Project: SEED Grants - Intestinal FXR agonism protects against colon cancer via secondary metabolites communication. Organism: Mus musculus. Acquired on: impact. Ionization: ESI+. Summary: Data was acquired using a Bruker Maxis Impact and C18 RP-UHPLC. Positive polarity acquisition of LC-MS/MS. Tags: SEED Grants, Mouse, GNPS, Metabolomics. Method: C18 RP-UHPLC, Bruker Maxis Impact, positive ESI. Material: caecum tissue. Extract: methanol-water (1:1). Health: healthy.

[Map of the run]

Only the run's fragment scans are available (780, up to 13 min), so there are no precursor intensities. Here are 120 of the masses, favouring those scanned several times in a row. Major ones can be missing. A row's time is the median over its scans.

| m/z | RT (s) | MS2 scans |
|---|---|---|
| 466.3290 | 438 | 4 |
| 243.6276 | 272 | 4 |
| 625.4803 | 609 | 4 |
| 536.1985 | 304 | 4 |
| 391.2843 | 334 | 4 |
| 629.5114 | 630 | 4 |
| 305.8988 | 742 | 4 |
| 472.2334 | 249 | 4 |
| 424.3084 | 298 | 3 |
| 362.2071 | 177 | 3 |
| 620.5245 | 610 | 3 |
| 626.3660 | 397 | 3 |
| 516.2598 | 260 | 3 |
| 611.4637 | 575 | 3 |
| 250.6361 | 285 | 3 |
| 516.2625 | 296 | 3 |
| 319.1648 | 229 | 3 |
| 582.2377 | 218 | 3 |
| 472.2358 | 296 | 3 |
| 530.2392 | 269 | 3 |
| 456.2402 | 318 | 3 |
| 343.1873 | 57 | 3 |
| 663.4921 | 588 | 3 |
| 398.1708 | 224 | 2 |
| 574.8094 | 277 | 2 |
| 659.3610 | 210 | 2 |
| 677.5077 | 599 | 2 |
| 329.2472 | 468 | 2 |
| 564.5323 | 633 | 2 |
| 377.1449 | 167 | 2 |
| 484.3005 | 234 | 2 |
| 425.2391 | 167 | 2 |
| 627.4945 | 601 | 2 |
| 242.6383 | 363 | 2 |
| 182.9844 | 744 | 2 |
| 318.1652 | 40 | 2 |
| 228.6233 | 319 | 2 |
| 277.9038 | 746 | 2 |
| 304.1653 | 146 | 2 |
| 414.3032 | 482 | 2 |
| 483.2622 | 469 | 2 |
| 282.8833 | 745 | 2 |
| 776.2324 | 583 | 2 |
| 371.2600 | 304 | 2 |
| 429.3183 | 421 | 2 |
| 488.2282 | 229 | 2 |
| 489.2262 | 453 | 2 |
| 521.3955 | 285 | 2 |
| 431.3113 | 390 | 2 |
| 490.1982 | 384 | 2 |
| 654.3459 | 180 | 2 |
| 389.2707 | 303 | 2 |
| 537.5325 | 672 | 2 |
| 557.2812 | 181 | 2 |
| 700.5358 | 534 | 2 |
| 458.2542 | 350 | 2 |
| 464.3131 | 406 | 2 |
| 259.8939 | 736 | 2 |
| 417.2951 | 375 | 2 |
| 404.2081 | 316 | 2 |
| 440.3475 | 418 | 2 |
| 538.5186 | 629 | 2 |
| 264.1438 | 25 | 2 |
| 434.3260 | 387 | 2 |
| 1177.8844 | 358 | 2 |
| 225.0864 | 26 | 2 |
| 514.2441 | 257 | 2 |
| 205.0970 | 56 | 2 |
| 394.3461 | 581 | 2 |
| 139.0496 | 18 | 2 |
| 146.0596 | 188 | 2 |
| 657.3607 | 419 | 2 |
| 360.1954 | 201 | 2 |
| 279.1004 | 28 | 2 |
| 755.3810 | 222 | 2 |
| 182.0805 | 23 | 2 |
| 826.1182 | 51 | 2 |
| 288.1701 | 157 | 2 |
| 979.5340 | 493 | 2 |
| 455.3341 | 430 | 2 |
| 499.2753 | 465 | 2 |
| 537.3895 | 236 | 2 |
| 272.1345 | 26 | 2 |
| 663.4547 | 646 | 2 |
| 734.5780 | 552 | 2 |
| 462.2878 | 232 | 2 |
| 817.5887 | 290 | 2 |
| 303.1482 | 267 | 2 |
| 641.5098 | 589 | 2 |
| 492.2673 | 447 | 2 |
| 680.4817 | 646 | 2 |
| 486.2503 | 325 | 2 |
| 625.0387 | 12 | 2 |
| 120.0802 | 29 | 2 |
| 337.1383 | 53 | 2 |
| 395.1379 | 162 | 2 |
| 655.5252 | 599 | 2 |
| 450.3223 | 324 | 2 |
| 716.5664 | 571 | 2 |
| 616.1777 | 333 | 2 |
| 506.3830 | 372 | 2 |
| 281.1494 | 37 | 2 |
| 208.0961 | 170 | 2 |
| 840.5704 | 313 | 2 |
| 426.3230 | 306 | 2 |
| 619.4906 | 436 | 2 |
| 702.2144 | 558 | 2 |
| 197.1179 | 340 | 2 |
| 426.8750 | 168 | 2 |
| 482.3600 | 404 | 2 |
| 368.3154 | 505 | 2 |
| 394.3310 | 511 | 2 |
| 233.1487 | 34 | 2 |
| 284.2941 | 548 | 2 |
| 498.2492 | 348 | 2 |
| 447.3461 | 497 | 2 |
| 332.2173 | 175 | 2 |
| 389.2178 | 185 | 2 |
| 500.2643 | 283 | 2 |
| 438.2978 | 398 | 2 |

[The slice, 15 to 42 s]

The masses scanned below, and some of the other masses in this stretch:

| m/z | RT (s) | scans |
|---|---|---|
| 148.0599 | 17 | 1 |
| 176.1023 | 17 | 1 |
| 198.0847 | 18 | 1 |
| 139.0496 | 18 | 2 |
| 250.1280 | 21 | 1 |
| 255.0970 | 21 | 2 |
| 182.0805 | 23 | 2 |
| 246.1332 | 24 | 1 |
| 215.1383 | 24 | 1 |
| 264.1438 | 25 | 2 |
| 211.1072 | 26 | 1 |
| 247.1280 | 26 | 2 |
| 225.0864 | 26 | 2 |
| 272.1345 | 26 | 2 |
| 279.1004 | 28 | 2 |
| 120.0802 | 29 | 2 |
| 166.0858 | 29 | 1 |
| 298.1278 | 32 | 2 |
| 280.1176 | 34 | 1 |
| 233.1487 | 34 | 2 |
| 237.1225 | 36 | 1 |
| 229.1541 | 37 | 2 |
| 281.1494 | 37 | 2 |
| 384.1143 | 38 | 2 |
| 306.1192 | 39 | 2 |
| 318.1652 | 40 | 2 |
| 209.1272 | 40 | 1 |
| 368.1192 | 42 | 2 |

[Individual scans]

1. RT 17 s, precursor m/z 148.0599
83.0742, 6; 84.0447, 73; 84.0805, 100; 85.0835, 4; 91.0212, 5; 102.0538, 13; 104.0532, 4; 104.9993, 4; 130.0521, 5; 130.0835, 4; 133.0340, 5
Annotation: Mass differences fit CH2O2 to 102.0538, CH2O2 + H2O to 84.0447. Assigned product ions: 102.0538 C4H8NO2+, 84.0447 C4H6NO+. glutamic acid, NC(CCC(=O)O)C(=O)O; C5H9NO4, [M+H]+. No standard was run.

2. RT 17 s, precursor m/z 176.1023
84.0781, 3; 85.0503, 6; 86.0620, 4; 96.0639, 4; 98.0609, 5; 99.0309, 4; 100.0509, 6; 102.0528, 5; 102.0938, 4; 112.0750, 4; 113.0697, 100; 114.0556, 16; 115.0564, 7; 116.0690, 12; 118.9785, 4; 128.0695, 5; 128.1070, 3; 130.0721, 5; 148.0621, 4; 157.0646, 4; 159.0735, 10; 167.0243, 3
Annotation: C6H14N3O3+; most likely C6H13N3O3 as [M+H]+. No structure assigned. Likely class: Carboxylic acids and derivatives. This scan alone may not settle the call.
Possible structures for C6H13N3O3 [M+H]+ (probability):
- Citrulline, NC(=O)NCCCC(N)C(=O)O (0.25)
- 5-Guanidino-2-hydroxypentanoic acid, N=C(N)NCCCC(O)C(=O)O (0.06)
- not listed (0.69)

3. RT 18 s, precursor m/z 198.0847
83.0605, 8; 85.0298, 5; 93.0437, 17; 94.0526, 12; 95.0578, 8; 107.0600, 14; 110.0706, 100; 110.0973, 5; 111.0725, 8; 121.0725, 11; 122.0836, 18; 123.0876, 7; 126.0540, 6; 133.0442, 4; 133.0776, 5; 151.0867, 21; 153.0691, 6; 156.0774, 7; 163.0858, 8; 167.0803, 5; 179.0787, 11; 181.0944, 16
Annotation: Elutes with scan 2, and together they fit one molecule, C6H13N3O3, as [M+H]+ there and [M+Na]+ here. Likely Citrulline, NC(=O)NCCCC(N)C(=O)O (C6H13N3O3, [M+Na]+). Likely class: Carboxylic acids and derivatives. Another ion of the same compound would help confirm this.

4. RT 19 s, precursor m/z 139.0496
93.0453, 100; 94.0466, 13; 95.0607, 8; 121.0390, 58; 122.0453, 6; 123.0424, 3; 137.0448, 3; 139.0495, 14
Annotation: Peaks explained: 121.0390 C6H5N2O+, 95.0607 C5H7N2+, 93.0453 C5H5N2+. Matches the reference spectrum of Urocanic acid. Formula C6H6N2O2, ion [M+H]+, structure O=C(O)C=Cc1c[nH]cn1. Compound class: Organoheterocyclic compounds > Azoles.

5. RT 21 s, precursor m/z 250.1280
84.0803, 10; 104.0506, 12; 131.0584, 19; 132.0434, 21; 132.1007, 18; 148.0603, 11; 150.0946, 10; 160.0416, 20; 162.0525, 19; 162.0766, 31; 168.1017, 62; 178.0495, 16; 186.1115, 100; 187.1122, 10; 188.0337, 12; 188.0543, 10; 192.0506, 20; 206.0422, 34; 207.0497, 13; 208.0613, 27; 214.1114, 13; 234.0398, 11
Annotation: Mass differences fit CH2O2 + H2O to 186.1115. Fragments: 192.0506 C6H10NO6+, 186.1115 C9H16NO3+, 168.1017 C9H14NO2+, 132.0434 C8H6NO+. C10H20NO6+; most likely C10H19NO6 as [M+H]+. No structure assigned.
Possible structures for C10H19NO6 [M+H]+ (probability):
- Conagenin, CC(O)C(C)C(O)C(=O)NC(C)(CO)C(=O)O (0.23)
- not listed (0.77)

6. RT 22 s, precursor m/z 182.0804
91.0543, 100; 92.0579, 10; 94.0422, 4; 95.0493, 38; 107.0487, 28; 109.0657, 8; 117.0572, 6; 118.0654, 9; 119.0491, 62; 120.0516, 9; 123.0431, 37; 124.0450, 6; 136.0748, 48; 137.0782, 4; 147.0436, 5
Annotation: Peaks explained: 119.0491 C8H7O+, 91.0543 C7H7+. Tyrosine, C9H11NO3, [M+H]+, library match (level 2). SMILES NC(Cc1ccc(O)cc1)C(=O)O. Class: Carboxylic acids and derivatives.

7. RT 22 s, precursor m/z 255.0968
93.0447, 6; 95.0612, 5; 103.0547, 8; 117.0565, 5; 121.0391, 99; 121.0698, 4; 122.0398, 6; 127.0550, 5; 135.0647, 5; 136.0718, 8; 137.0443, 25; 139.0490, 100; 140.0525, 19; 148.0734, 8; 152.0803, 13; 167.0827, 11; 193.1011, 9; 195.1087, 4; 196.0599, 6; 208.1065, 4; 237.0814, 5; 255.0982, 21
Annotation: Assigned product ions: 139.0490 C6H7N2O2+, 121.0391 C6H5N2O+. The ion is C11H15N2O5+.

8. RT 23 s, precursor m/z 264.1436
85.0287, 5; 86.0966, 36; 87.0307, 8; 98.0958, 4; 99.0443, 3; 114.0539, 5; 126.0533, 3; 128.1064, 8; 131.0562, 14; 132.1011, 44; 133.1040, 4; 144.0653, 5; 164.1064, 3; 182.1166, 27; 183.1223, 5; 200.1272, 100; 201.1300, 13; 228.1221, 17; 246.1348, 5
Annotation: Fragments: 200.1272 C10H18NO3+, 132.1011 C6H14NO2+, 86.0966 C5H12N+. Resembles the [M+H]+ spectrum of a known compound (CC(C)(C)C(N)C(=O)OCC(=O)C(O)C(O)C(O)CO, m/z 294.1547); the precursor differs by -CH2O. Likely C11H21NO6, observed as [M+H]+. Treat the relationship as a lead only.

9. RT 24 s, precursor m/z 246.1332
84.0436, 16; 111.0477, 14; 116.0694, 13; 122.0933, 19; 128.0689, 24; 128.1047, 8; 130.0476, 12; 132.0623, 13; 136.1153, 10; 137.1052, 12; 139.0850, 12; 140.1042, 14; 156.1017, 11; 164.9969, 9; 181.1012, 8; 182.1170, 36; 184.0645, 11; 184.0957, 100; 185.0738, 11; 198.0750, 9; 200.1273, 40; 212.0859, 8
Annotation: Mass differences fit CH2O2 to 200.1273, CH2O2 + H2O to 182.1170. Assigned ions: 200.1273 C10H18NO3+, 184.0957 C9H14NO3+, 182.1170 C10H16NO2+. C11H20NO5+; most likely C11H19NO5 as [M+H]+. No structure assigned.

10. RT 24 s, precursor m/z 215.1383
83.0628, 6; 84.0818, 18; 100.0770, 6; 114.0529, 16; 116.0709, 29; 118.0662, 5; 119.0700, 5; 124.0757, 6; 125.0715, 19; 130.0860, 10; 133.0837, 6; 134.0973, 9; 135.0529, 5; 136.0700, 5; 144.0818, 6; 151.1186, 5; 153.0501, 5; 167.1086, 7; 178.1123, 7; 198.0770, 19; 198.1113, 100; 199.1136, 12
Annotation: Mass differences fit NH3 to 198.1113. Assigned product ions: 198.1113 C10H16NO3+, 130.0860 C6H12NO2+, 125.0715 C6H9N2O+, 116.0709 C5H10NO2+. C10H19N2O3+; most likely C10H18N2O3 as [M+H]+. No structure assigned.

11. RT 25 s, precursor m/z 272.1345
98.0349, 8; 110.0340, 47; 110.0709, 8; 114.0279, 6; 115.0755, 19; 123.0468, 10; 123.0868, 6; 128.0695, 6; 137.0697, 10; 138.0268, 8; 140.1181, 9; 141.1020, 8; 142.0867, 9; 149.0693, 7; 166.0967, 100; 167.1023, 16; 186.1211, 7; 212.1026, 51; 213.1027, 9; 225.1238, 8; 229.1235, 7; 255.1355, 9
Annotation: Fragment formulas: 212.1026 C9H14N3O3+, 166.0967 C8H12N3O+, 110.0340 C4H4N3O+. Ion formula probably C10H18N5O4+.

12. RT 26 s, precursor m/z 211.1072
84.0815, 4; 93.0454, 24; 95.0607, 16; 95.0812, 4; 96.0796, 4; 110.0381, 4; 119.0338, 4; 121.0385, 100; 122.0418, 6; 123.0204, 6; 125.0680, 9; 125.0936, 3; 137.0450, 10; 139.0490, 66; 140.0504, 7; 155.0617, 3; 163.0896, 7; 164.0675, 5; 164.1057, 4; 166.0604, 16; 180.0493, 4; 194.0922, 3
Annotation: Fragments: 139.0490 C6H7N2O2+, 121.0385 C6H5N2O+, 96.0796 C6H10N+, 95.0607 C5H7N2+, 93.0454 C5H5N2+. C10H15N2O3+; most likely C10H14N2O3 as [M+H]+. No structure assigned.
Possible structures for C10H14N2O3 [M+H]+ (probability):
- COCCCOC(=O)C=Cc1cnc[nH]1 (in silico) (0.12)
- CC(O)C(C)OC(=O)C=Cc1cnc[nH]1 (in silico) (0.03)
- not listed (0.85)

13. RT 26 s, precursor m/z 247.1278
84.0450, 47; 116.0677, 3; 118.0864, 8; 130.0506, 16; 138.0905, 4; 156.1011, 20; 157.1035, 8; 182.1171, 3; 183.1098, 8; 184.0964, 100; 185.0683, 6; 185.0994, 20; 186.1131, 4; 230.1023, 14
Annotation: Fragment formulas: 184.0964 C9H14NO3+, 84.0450 C4H6NO+. [M+H]+ of C10H18N2O5; best candidate, uncertain: gamma-glutamylvaline, CC(C)C(NC(=O)CCC(N)C(=O)O)C(=O)O. Likely class: Carboxylic acids and derivatives.
Possible structures for C10H18N2O5 [M+H]+ (probability):
- gamma-glutamylvaline, CC(C)C(NC(=O)CCC(N)C(=O)O)C(=O)O (0.52)
- 2-amino-5-[[(1S)-1-carboxybutyl]amino]-5-oxopentanoic acid, CCCC(NC(=O)CCC(N)C(=O)O)C(=O)O (0.04)
- H-glu-val-oh, CC(C)C(NC(=O)C(N)CCC(=O)O)C(=O)O (0.03)
- not listed (0.41)

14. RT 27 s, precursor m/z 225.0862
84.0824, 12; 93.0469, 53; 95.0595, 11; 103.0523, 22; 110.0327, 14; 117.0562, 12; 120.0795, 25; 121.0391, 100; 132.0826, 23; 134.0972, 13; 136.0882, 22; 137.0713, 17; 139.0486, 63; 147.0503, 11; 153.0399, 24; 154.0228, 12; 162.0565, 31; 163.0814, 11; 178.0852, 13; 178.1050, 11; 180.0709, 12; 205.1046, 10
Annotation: Fragments: 137.0713 C7H9N2O+, 121.0391 C6H5N2O+, 120.0795 C8H10N+. C10H13N2O4+; most likely C10H12N2O4 as [M+H]+. No structure assigned.

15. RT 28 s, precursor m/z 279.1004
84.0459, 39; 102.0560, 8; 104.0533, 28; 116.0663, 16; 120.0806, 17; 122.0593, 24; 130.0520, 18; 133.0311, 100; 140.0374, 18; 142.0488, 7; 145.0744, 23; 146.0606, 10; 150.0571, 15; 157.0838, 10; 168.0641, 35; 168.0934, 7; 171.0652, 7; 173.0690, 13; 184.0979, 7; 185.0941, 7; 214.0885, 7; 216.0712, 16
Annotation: Mass differences fit C5H7NO3 to 150.0571. Likely gamma-Glutamylmethionine, CSCCC(NC(=O)CCC(N)C(=O)O)C(=O)O (C10H18N2O5S, [M+H]+). Likely class: Carboxylic acids and derivatives.
Possible structures for C10H18N2O5S [M+H]+ (probability):
- gamma-Glutamylmethionine, CSCCC(NC(=O)CCC(N)C(=O)O)C(=O)O (0.71)
- not listed (0.29)

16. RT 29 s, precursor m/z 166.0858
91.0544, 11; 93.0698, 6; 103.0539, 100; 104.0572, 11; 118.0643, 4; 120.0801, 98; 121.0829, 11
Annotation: Assigned product ions: 120.0801 C8H10N+, 103.0539 C8H7+. [M+H]+ of Phenylalanine (C9H11NO2); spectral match. NC(Cc1ccccc1)C(=O)O Regioisomers cannot be ruled out by MS2. Belongs to Organic acids and derivatives / Carboxylic acids and derivatives.

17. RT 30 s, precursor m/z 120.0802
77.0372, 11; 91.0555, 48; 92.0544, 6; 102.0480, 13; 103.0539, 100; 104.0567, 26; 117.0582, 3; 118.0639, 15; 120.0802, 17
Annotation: Mass differences fit NH3 to 103.0539. The ion is C8H10N+. This scan alone may not settle the call.

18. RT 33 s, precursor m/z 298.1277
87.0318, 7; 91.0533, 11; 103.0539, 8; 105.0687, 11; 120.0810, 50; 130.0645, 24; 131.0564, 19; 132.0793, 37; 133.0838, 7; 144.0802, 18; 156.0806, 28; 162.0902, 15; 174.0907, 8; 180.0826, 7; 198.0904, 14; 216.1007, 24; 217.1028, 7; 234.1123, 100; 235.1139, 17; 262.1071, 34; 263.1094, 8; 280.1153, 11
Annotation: Fragments: 234.1123 C13H16NO3+, 132.0793 C9H10N+, 120.0810 C8H10N+. C14H20NO6+; most likely C14H19NO6 as [M+H]+. No structure assigned. Likely class: Carboxylic acids and derivatives.
Possible structures for C14H19NO6 [M+H]+ (probability):
- O=C(O)C(Cc1ccccc1)NCC1(O)OCC(O)C1O (0.28)
- O=CC(NC(Cc1ccccc1)C(=O)O)C(O)C(O)CO (in silico) (0.05)
- O=C(O)C(Cc1ccccc1)N=CC(O)C(O)C(O)CO (in silico) (0.03)
- not listed (0.64)

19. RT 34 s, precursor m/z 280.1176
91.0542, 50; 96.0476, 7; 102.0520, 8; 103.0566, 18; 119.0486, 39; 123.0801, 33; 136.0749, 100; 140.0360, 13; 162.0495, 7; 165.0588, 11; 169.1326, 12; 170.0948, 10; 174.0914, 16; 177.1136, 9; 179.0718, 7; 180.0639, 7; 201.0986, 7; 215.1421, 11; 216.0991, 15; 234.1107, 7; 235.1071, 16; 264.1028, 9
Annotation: Comes out with scan 18, and the two masses fit one molecule, C14H19NO6, as [M+H]+ there and [M+H-H2O]+ here. The ion is then C14H18NO5+.

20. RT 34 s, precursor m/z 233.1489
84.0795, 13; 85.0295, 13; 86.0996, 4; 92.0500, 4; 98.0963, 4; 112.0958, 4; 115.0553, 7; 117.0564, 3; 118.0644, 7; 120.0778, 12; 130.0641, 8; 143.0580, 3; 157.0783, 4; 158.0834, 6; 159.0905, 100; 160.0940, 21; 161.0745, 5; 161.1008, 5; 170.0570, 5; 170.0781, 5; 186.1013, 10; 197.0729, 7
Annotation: Fragment formulas: 130.0641 C9H8N+, 118.0644 C8H8N+, 84.0795 C5H10N+. Ion formula probably C10H21N2O4+.

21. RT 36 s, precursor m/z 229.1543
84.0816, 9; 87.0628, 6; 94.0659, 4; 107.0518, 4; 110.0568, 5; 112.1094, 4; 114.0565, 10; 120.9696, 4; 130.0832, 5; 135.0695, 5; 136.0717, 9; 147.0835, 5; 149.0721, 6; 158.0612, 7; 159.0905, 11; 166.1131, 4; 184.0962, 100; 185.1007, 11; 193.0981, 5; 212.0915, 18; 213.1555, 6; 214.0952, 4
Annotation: Mass differences fit C2H7N to 184.0962. Fragments: 184.0962 C9H14NO3+, 159.0905 C10H11N2+. C11H21N2O3+; most likely C11H20N2O3 as [M+H]+. No structure assigned.

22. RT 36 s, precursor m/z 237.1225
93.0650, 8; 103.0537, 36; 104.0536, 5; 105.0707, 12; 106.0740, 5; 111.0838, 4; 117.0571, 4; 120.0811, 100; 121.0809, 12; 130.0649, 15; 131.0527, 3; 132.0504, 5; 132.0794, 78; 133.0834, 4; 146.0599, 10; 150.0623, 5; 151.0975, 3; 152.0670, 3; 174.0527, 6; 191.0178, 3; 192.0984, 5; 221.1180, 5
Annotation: Assigned ions: 132.0794 C9H10N+, 120.0811 C8H10N+, 103.0537 C8H7+. C12H17N2O3+; most likely C12H16N2O3 as [M+H]+. No structure assigned. Likely class: Carboxylic acids and derivatives.

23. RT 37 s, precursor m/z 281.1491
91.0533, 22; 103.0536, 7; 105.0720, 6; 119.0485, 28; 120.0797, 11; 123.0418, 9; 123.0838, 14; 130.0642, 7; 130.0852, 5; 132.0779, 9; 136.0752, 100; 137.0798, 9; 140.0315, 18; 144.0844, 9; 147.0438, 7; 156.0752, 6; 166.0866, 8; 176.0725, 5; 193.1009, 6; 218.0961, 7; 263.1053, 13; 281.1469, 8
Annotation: Fragments: 136.0752 C8H10NO+, 119.0485 C8H7O+, 91.0533 C7H7+. C14H21N2O4+; most likely C14H20N2O4 as [M+H]+. No structure assigned. Likely class: Carboxylic acids and derivatives.
Possible structures for C14H20N2O4 [M+H]+ (probability):
- CCCC(NC(=O)C(N)Cc1ccc(O)cc1)C(=O)O (in silico) (0.09)
- CCCC(N)C(=O)NC(Cc1ccc(O)cc1)C(=O)O (0.07)
- Tyrosyl-Valine, CC(C)C(NC(=O)C(N)Cc1ccc(O)cc1)C(=O)O (0.05)
- 2-(butylcarbamoylamino)-3-(4-hydroxyphenyl)propanoic acid, CCCCNC(=O)NC(Cc1ccc(O)cc1)C(=O)O (0.03)
- CCC(CNC(=O)C(N)Cc1ccc(O)cc1)C(=O)O (0.03)
- not listed (0.73)

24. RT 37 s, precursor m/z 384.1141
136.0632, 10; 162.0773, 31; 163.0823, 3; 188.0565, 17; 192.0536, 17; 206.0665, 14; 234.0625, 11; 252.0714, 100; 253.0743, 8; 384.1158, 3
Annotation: Peaks explained: 188.0565 C8H6N5O+, 162.0773 C7H8N5+. Neutral formula C14H17N5O8 ([M+H]+); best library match S-N6-succinyladenosine, SMILES O=C(O)CC(Nc1ncnc2c1ncn2C1OC(CO)C(O)C1O)C(=O)O. Isomers are not excluded. (Nucleosides, nucleotides, and analogues / Purine nucleosides)

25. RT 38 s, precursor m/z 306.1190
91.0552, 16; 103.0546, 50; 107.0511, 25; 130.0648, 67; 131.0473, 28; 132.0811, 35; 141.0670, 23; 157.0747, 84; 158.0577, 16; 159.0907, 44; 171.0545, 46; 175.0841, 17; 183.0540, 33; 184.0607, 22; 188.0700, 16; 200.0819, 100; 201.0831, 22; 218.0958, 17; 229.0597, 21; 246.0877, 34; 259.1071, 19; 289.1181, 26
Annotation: Formula candidates: C13H16N5O4+ 0.55. Top candidate: [M+H]+ of C13H15N5O4. Under C13H16N5O4+: assigned product ions: 200.0819 C11H10N3O+, 157.0747 C10H9N2+, 130.0648 C9H8N+, 103.0546 C8H7+. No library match.

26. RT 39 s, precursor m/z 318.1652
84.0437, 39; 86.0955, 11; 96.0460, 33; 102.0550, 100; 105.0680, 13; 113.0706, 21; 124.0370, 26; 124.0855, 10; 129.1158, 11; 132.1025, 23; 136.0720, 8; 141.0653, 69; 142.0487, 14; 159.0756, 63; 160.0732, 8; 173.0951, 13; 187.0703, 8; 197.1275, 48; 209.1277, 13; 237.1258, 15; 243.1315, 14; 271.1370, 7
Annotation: Assigned ions: 197.1275 C10H17N2O2+, 159.0756 C6H11N2O3+, 141.0653 C6H9N2O2+, 132.1025 C6H14NO2+, 102.0550 C4H8NO2+, 84.0437 C4H6NO+. C13H24N3O6+; most likely C13H23N3O6 as [M+H]+. No structure assigned.
Possible structures for C13H23N3O6 [M+H]+ (probability):
- Gly-Glu-Leu, CC(C)CC(NC(=O)C(CCC(=O)O)NC(=O)CN)C(=O)O (0.11)
- Gly-Glu-Ile, CCC(C)C(NC(=O)C(CCC(=O)O)NC(=O)CN)C(=O)O (0.08)
- not listed (0.81)

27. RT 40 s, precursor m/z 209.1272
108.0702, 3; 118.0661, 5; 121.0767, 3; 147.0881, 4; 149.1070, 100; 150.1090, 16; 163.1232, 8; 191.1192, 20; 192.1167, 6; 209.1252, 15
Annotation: Mass differences fit C2H4O2 to 149.1070. The ion is C11H17N2O2+. This scan alone may not settle the call.

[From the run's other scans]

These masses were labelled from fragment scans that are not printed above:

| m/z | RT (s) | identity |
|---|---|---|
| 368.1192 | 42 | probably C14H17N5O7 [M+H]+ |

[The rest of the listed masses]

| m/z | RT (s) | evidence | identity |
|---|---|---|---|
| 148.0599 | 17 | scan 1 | likely glutamic acid, C5H9NO4 [M+H]+ |
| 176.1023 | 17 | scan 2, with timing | probably [M+H]+ of the molecule that gives 198.0847 (likely Citrulline) |
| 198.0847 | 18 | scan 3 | likely Citrulline, C6H13N3O3 [M+Na]+ |
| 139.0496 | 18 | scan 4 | putatively Urocanic acid, C6H6N2O2 [M+H]+ |
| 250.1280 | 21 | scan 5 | probably C10H19NO6 [M+H]+ |
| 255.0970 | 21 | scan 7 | C11H15N2O5+ |
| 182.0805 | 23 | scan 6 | putatively Tyrosine, C9H11NO3 [M+H]+ |
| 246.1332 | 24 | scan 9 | probably C11H19NO5 [M+H]+ |
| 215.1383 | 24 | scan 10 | probably C10H18N2O3 [M+H]+ |
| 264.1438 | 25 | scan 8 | probably C11H21NO6 [M+H]+ |
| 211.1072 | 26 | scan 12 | probably C10H14N2O3 [M+H]+ |
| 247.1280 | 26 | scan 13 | tentatively gamma-glutamylvaline, C10H18N2O5 [M+H]+ |
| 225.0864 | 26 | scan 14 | probably C10H12N2O4 [M+H]+ |
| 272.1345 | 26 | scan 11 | tentatively C10H18N5O4+ |
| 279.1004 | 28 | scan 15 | likely gamma-Glutamylmethionine, C10H18N2O5S [M+H]+ |
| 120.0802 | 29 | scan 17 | probably C8H10N+ |
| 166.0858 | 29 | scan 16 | putatively Phenylalanine, C9H11NO2 [M+H]+ |
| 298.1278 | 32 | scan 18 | probably C14H19NO6 [M+H]+ |
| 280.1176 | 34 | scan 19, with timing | probably [M+H-H2O]+ of the molecule that gives 298.1278 (C14H19NO6) |
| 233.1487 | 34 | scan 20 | tentatively C10H21N2O4+ |
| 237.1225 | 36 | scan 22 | probably C12H16N2O3 [M+H]+ |
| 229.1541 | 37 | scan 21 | probably C11H20N2O3 [M+H]+ |
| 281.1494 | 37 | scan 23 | probably C14H20N2O4 [M+H]+ |
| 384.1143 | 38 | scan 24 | putatively S-N6-succinyladenosine, C14H17N5O8 [M+H]+ |
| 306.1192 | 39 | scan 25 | no label |
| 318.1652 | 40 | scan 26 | probably C13H23N3O6 [M+H]+ |
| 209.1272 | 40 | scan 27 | probably C11H17N2O2+ |

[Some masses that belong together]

- At 18 s, 2 masses probably come from one molecule, likely Citrulline (C6H13N3O3): 198.0847 [M+Na]+ and 176.1023 [M+H]+.
- At 32 s, 2 masses probably come from one molecule, C14H19NO6: 298.1278 [M+H]+ and 280.1176 [M+H-H2O]+.